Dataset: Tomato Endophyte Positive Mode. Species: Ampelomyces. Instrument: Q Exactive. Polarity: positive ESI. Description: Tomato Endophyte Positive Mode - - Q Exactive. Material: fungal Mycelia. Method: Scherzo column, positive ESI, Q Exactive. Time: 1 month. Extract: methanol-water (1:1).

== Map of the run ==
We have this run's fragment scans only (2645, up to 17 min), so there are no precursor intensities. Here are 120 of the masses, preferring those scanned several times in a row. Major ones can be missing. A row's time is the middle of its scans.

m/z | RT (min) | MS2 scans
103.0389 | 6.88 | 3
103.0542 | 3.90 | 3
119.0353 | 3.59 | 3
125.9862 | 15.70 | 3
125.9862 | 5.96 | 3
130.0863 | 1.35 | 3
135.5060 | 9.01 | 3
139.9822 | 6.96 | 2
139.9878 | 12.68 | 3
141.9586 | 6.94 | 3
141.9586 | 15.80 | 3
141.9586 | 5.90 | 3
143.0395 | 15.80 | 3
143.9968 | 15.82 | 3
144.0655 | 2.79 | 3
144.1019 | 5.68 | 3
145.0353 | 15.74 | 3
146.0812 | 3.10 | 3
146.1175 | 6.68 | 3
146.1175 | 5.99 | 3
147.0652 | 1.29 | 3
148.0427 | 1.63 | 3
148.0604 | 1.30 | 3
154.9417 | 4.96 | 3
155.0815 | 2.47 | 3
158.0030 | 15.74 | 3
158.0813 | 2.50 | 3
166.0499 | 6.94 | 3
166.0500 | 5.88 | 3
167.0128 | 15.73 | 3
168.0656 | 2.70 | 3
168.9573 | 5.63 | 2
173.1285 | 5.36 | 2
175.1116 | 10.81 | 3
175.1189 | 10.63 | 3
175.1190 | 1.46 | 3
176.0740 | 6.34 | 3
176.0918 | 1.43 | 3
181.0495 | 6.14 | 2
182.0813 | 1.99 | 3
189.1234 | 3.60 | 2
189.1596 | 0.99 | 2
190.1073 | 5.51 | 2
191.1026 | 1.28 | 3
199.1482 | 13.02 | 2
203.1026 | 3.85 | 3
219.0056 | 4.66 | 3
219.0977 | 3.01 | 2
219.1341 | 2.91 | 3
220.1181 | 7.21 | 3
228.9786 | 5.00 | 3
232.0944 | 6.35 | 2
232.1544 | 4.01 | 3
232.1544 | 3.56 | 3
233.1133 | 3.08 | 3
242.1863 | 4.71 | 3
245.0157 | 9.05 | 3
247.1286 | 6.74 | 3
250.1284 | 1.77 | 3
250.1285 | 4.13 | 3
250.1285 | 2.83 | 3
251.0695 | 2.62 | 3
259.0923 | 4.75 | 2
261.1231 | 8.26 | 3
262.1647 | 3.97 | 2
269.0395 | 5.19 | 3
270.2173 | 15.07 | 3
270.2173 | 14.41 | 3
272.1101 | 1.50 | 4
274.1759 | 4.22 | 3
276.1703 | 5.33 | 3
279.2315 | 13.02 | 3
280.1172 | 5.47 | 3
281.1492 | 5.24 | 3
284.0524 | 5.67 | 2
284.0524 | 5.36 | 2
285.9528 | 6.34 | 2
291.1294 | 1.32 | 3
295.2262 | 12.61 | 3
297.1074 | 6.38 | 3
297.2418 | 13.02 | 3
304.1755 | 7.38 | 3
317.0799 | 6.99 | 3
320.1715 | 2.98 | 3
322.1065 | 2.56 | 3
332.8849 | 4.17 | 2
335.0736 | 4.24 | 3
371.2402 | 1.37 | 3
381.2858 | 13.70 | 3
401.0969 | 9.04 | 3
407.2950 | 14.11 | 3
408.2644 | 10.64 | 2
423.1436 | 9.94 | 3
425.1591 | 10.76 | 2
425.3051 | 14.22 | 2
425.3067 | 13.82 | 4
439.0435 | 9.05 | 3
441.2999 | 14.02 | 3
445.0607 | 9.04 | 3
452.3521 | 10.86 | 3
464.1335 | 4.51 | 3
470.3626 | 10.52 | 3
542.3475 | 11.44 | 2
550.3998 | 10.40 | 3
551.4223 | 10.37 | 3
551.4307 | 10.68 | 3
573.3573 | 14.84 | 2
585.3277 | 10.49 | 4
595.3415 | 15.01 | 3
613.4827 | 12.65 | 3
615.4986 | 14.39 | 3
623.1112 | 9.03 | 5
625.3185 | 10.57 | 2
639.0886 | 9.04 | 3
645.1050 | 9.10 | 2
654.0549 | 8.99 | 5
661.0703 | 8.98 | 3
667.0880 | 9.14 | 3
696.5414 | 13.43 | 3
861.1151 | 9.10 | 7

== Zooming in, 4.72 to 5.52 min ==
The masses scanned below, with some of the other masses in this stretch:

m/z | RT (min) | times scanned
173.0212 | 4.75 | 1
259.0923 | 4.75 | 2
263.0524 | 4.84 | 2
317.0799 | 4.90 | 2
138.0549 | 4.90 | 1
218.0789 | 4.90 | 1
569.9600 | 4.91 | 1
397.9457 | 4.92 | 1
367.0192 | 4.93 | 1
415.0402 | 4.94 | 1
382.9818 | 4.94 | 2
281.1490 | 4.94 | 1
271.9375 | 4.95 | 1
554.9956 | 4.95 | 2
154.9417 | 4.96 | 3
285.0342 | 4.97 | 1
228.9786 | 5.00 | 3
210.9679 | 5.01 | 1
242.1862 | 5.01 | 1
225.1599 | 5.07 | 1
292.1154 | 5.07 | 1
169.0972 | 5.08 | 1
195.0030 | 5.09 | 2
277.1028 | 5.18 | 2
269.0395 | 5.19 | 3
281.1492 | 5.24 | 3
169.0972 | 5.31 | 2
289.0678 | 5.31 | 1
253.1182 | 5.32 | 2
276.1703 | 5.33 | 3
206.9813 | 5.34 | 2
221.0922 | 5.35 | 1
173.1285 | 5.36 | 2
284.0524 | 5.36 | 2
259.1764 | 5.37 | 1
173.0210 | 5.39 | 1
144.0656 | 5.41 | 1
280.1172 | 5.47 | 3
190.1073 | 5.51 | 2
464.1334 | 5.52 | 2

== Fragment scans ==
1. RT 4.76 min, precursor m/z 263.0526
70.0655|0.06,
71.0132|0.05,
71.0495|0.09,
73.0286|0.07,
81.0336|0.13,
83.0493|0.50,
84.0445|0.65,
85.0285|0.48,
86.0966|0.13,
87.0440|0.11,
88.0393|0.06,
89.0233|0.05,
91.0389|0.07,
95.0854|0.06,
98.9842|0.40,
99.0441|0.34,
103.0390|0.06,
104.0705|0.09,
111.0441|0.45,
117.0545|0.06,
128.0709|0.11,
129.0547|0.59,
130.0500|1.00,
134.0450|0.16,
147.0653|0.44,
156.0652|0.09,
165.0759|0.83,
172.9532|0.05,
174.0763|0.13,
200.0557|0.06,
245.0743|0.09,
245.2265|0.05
Neutral losses: H3PO4 to 165.0759. Fragments with one fitting formula: 130.0500 C5H8NO3+, 129.0547 C6H9O3+, 128.0709 C6H10NO2+, 117.0545 C5H9O3+, 111.0441 C6H7O2+, 104.0705 C4H10NO2+, 103.0390 C4H7O3+, 99.0441 C5H7O2+, 95.0854 C7H11+, 91.0389 C3H7O3+, 89.0233 C3H5O3+, 88.0393 C3H6NO2+, 87.0440 C4H7O2+, 86.0966 C5H12N+, 85.0285 C4H5O2+, 84.0445 C4H6NO+, 83.0493 C5H7O+, 81.0336 C5H5O+, 73.0286 C3H5O2+, 71.0495 C4H7O+, 71.0132 C3H3O2+, 70.0655 C4H8N+. Commonly read as 84.0445 (glutamate or glutamine fragment), though other structures fit.

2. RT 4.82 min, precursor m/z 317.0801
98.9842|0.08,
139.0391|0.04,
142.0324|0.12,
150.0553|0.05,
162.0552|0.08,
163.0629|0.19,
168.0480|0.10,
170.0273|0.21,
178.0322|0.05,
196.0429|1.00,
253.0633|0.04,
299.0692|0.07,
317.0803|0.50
Ion formula probably C12H17N2O6S+. Estimated probability 0.87.
Annotated peaks: 139.0391 C7H7O3+ loss of C5H10N2O3S; 142.0324 C6H8NOS+ loss of C6H9NO5; 150.0553 C8H8NO2+ loss of C4H9NO4S; 162.0552 C9H8NO2+ loss of C3H9NO4S; 163.0629 C9H9NO2+•; 168.0480 C8H10NOS+ loss of C4H7NO5; 170.0273 C7H8NO2S+ loss of C5H9NO4; 178.0322 C9H8NOS+ loss of C3H9NO5; 196.0429 C9H10NO2S+ loss of C3H7NO4; 253.0633 C11H13N2O3S+ loss of CH2O2 + H2O; 299.0692 C12H15N2O5S+ loss of H2O; 317.0803 C12H17N2O6S+ (precursor)

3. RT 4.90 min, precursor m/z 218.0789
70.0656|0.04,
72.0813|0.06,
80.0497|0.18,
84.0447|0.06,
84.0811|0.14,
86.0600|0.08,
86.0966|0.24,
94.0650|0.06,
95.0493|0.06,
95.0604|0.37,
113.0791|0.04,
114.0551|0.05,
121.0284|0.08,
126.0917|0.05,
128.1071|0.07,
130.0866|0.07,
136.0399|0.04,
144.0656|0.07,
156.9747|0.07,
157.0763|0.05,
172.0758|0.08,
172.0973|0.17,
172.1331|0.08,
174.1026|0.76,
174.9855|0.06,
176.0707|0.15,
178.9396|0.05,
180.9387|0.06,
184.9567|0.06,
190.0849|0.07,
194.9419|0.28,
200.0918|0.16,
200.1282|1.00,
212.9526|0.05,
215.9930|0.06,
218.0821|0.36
Fragments with one fitting formula: 144.0656 C6H10NO3+, 130.0866 C6H12NO2+, 126.0917 C7H12NO+, 114.0551 C5H8NO2+, 95.0604 C5H7N2+, 95.0493 C6H7O+, 94.0650 C6H8N+, 86.0600 C4H8NO+, 84.0811 C5H10N+, 84.0447 C4H6NO+, 80.0497 C5H6N+, 72.0813 C4H10N+.

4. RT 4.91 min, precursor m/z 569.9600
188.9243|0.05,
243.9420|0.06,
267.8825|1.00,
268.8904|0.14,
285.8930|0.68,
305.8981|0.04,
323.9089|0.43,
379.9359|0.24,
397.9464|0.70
Reads as inorganic or metal-containing ion. Estimated probability 0.80.

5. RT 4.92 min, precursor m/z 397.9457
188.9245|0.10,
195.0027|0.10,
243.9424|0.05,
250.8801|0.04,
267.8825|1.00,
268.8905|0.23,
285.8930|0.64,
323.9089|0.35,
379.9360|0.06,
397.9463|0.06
Reads as inorganic or metal-containing ion. Estimated probability 0.80.

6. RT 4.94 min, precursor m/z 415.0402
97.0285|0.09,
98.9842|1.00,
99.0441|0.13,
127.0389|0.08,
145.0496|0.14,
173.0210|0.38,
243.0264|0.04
Ion C9H21O14P2+, likely [M+H]+ of C9H20O14P2; structure open. Estimated probability 0.98.
Structure candidates for C9H20O14P2 [M+H]+, most likely first: O=P(O)(O)OC1C(O)C(O)C(OP(=O)(O)OCC(O)CO)C(O)C1O 0.18; O=P(O)(O)OCC(O)COC1OC(COP(=O)(O)O)C(O)C(O)C1O (in silico) 0.03; not listed 0.79
Annotated peaks: 97.0285 C5H5O2+; 98.9842 H4O4P+; 99.0441 C5H7O2+; 127.0389 C6H7O3+; 145.0496 C6H9O4+; 173.0210 C3H10O6P+; 243.0264 C6H12O8P+ loss of C3H9O6P

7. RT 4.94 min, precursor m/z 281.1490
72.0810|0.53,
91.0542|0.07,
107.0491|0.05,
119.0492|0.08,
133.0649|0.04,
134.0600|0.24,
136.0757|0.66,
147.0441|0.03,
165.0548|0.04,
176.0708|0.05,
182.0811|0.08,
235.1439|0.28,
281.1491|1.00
Ion C14H21N2O4+, likely [M+H]+ of C14H20N2O4; structure open. Estimated probability 0.81.
Structure candidates for C14H20N2O4 [M+H]+, most likely first: CCCNCC(=O)NC(Cc1ccc(O)cc1)C(=O)O 0.11; CC(C)NCC(=O)NC(Cc1ccc(O)cc1)C(=O)O 0.08; 2-(5-aminopentanoylamino)-3-(4-hydroxyphenyl)propanoic acid, NCCCCC(=O)NC(Cc1ccc(O)cc1)C(=O)O 0.07; not listed 0.74
Annotated peaks: 72.0810 C4H10N+; 91.0542 C7H7+ loss of C7H14N2O4; 107.0491 C7H7O+ loss of C7H14N2O3; 119.0492 C8H7O+ loss of C6H14N2O3; 133.0649 C9H9O+ loss of C5H12N2O3; 134.0600 C8H8NO+ loss of C6H13NO3; 136.0757 C8H10NO+ loss of C6H11NO3; 147.0441 C9H7O2+ loss of C5H14N2O2; 165.0548 C9H9O3+ loss of C5H12N2O; 176.0708 C10H10NO2+ loss of C4H11NO2; 182.0811 C9H12NO3+ loss of C5H9NO; 235.1439 C13H19N2O2+ loss of CH2O2; 281.1491 C14H21N2O4+ (precursor)

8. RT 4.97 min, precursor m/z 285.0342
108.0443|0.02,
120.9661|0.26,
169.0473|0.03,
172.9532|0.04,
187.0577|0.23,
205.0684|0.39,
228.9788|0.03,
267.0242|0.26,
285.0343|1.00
Tentatively Sorbitol-6-phosphate, O=P(O)(O)OCC(O)C(O)C(O)C(O)CO or a related isomer (C6H15O9P, [M+Na]+). Estimated probability 0.59.
Structure candidates for C6H15O9P [M+Na]+, most likely first: Sorbitol-6-phosphate, O=P(O)(O)OCC(O)C(O)C(O)C(O)CO 0.43; not listed 0.57
Annotated peaks: 187.0577 C6H12NaO5+ loss of H3PO4; 205.0684 C6H14NaO6+ loss of HPO3; 267.0242 C6H13NaO8P+ loss of H2O; 285.0343 C6H15NaO9P+ (precursor)

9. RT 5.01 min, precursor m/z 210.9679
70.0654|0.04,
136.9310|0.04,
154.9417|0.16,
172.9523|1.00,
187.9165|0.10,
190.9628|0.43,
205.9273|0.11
Reads as inorganic or metal-containing ion. Estimated probability 0.80.

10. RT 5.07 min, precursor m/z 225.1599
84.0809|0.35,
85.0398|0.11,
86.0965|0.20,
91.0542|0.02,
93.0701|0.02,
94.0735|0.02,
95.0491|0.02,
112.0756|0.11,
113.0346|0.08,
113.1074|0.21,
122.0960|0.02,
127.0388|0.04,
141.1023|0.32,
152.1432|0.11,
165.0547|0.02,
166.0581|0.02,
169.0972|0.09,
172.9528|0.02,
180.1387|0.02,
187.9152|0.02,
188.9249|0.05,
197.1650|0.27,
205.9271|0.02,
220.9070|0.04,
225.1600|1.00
Ion C12H21N2O2+, likely [M+H]+ of C12H20N2O2; structure open. Estimated probability 0.77.
Annotated peaks: 84.0809 C5H10N+ loss of C7H11NO2; 85.0398 C3H5N2O+ loss of C9H16O; 86.0965 C5H12N+ loss of C7H9NO2; 91.0542 C7H7+ loss of C5H14N2O2; 93.0701 C7H9+ loss of C5H12N2O2; 95.0491 C6H7O+ loss of C6H14N2O; 112.0756 C6H10NO+ loss of C6H11NO; 113.0346 C4H5N2O2+ loss of C8H16; 113.1074 C6H13N2+ loss of C6H8O2; 122.0960 C8H12N+ loss of C4H9NO2; 141.1023 C7H13N2O+ loss of C5H8O; 152.1432 C10H18N+ loss of C2H3NO2; 169.0972 C8H13N2O2+ loss of C4H8; 180.1387 C11H18NO+ loss of CH3NO; 197.1650 C11H21N2O+ loss of CO; 225.1600 C12H21N2O2+ (precursor)

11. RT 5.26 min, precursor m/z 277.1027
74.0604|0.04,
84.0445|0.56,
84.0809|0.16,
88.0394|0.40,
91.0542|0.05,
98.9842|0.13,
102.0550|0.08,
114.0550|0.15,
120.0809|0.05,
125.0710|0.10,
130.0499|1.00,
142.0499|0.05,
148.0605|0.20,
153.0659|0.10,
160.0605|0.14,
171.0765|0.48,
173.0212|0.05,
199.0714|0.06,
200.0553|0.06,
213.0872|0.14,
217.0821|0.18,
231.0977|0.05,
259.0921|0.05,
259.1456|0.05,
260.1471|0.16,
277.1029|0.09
Ion C10H17N2O7+, likely [M+H]+ of C10H16N2O7; structure open. Estimated probability 0.99.
Annotated peaks: 74.0604 C3H8NO+; 84.0445 C4H6NO+ loss of C6H11NO6; 84.0809 C5H10N+ loss of C5H7NO7; 88.0394 C3H6NO2+ loss of C7H11NO5; 91.0542 C7H7+ loss of C3H10N2O7; 102.0550 C4H8NO2+ loss of C6H9NO5; 114.0550 C5H8NO2+ loss of C5H9NO5; 120.0809 C8H10N+ loss of C2H7NO7; 125.0710 C6H9N2O+ loss of C4H8O6; 130.0499 C5H8NO3+ loss of C5H9NO4; 142.0499 C6H8NO3+ loss of C4H9NO4; 148.0605 C5H10NO4+ loss of C5H7NO3; 153.0659 C7H9N2O2+ loss of C3H8O5; 160.0605 C6H10NO4+ loss of C4H7NO3; 171.0765 C7H11N2O3+ loss of C3H6O4; 199.0714 C8H11N2O4+ loss of C2H6O3; 200.0553 C8H10NO5+ loss of C2H7NO2; 213.0872 C9H13N2O4+ loss of CH2O2 + H2O; 217.0821 C8H13N2O5+ loss of C2H4O2; 231.0977 C9H15N2O5+ loss of CH2O2; 259.0921 C10H15N2O6+ loss of H2O; 277.1029 C10H17N2O7+ (precursor)

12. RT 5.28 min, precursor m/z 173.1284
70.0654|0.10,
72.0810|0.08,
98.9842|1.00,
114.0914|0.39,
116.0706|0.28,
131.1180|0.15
Ion C8H17N2O2+, likely [M+H]+ of C8H16N2O2; structure open. Much of the strong signal is not assigned to this ion.

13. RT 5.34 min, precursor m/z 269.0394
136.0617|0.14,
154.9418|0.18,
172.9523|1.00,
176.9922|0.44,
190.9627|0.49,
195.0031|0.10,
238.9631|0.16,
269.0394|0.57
Reads as inorganic or metal-containing ion. Estimated probability 0.80.

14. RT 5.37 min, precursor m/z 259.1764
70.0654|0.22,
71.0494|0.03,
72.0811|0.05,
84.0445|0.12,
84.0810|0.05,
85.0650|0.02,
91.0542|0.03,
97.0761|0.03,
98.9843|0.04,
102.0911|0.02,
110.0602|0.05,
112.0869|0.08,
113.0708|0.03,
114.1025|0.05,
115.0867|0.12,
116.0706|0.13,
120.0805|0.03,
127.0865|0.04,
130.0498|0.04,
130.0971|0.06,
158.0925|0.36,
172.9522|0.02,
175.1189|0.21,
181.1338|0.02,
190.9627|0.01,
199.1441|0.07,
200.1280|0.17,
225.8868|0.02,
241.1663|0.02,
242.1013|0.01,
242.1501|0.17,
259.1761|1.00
Tentative: Arg-C5:0 (C11H22N4O3, [M+H]+), CCCCC(=O)NC(CCCNC(=N)N)C(=O)O, or a close isomer.
Annotated peaks: 70.0654 C4H8N+ loss of C7H15N3O3; 71.0494 C4H7O+ loss of C7H16N4O2; 72.0811 C4H10N+ loss of C7H13N3O3; 85.0650 C5H9O+ loss of C6H14N4O2; 97.0761 C5H9N2+ loss of C6H14N2O3; 102.0911 C5H12NO+ loss of C6H11N3O2; 112.0869 C5H10N3+ loss of C6H13NO3; 113.0708 C5H9N2O+ loss of C6H14N2O2; 114.1025 C5H12N3+ loss of C6H11NO3; 115.0867 C5H11N2O+ loss of C6H12N2O2; 116.0706 C5H10NO2+ loss of C6H13N3O; 130.0971 C5H12N3O+ loss of C6H11NO2; 158.0925 C6H12N3O2+ loss of C5H11NO; 175.1189 C6H15N4O2+ loss of C5H8O; 181.1338 C10H17N2O+ loss of CH6N2O2; 199.1441 C10H19N2O2+ loss of CH4N2O; 200.1280 C10H18NO3+ loss of CH5N3; 241.1663 C11H21N4O2+ loss of H2O; 242.1501 C11H20N3O3+ loss of NH3; 259.1761 C11H23N4O3+ (precursor)

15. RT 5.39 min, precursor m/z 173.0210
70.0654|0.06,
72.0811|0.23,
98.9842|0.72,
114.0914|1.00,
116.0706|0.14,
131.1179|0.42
Ion C3H10O6P+, likely [M+H]+ of C3H9O6P; structure open. Much of the strong signal is not assigned to this ion.

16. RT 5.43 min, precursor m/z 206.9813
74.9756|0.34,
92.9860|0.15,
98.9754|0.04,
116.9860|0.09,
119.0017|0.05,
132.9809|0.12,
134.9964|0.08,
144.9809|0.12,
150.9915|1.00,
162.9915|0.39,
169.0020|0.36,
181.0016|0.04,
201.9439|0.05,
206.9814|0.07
Likely calcium adduct ion: CaC4H7O7+. Estimated probability 0.95.

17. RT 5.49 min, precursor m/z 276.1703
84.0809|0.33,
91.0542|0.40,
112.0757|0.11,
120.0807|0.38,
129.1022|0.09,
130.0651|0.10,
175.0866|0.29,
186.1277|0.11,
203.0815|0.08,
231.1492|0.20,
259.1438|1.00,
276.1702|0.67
Ion C15H22N3O2+, likely [M+H]+ of C15H21N3O2; structure open. Estimated probability 0.97.
Structure candidates for C15H21N3O2 [M+H]+, most likely first: 3-(4-aminobutyl)-6-benzylpiperazine-2,5-dione, NCCCCC1NC(=O)C(Cc2ccccc2)NC1=O 0.17; CC(C)(N)CC1NC(=O)C(Cc2ccccc2)NC1=O (in silico) 0.05; not listed 0.78
Annotated peaks: 84.0809 C5H10N+ loss of C10H12N2O2; 91.0542 C7H7+ loss of C8H15N3O2; 112.0757 C6H10NO+ loss of C9H12N2O; 120.0807 C8H10N+ loss of C7H12N2O2; 129.1022 C6H13N2O+ loss of C9H9NO; 130.0651 C9H8N+ loss of C6H14N2O2; 175.0866 C10H11N2O+ loss of C5H11NO; 186.1277 C13H16N+ loss of C2H6N2O2; 203.0815 C11H11N2O2+ loss of C4H11N; 231.1492 C14H19N2O+ loss of CH3NO; 259.1438 C15H19N2O2+ loss of NH3; 276.1702 C15H22N3O2+ (precursor)

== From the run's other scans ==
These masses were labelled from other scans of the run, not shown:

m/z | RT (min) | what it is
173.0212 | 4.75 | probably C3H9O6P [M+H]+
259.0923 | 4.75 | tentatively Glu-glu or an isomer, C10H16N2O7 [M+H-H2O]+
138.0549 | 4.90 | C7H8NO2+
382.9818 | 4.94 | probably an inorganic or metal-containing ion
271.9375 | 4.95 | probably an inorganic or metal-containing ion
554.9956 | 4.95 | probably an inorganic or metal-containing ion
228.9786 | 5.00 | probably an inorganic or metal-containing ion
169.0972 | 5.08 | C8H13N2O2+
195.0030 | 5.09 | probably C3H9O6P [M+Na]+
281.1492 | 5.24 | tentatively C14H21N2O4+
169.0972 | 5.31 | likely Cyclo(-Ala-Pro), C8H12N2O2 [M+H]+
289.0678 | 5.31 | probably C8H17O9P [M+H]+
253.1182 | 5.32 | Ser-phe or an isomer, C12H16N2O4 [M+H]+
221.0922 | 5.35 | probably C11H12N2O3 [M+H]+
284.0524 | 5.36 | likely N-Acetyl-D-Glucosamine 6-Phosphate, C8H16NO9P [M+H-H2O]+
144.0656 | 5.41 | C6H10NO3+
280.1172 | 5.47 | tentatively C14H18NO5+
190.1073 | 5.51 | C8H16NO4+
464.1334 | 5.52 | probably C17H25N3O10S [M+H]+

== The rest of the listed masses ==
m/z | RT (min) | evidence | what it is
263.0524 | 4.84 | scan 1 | not assigned
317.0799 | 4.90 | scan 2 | tentatively C12H17N2O6S+
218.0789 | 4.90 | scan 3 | not assigned
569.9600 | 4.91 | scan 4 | probably an inorganic or metal-containing ion
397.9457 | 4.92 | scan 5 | probably an inorganic or metal-containing ion
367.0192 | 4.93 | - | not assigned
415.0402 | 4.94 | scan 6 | probably C9H20O14P2 [M+H]+
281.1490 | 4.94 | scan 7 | probably C14H20N2O4 [M+H]+
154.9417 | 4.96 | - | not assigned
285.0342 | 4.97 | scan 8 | tentatively Sorbitol-6-phosphate or an isomer, C6H15O9P [M+Na]+
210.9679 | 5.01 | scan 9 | probably an inorganic or metal-containing ion
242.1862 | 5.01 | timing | probably [M+NH4]+ of the molecule that gives 225.1599 (C12H20N2O2)
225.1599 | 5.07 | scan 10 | probably C12H20N2O2 [M+H]+
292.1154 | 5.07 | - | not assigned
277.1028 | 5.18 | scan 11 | probably C10H16N2O7 [M+H]+
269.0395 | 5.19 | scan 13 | probably an inorganic or metal-containing ion
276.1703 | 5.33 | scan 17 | probably C15H21N3O2 [M+H]+
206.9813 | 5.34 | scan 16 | probably a calcium adduct ion
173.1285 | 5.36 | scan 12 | probably C8H16N2O2 [M+H]+ (the spectrum may be mixed)
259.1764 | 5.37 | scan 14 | tentatively Arg-C5:0 or an isomer, C11H22N4O3 [M+H]+
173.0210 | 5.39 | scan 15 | probably C3H9O6P [M+H]+ (the spectrum may be mixed)

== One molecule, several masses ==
- At 5.07 min, 2 masses probably come from one molecule, C12H20N2O2: 225.1599 [M+H]+ and 242.1862 [M+NH4]+.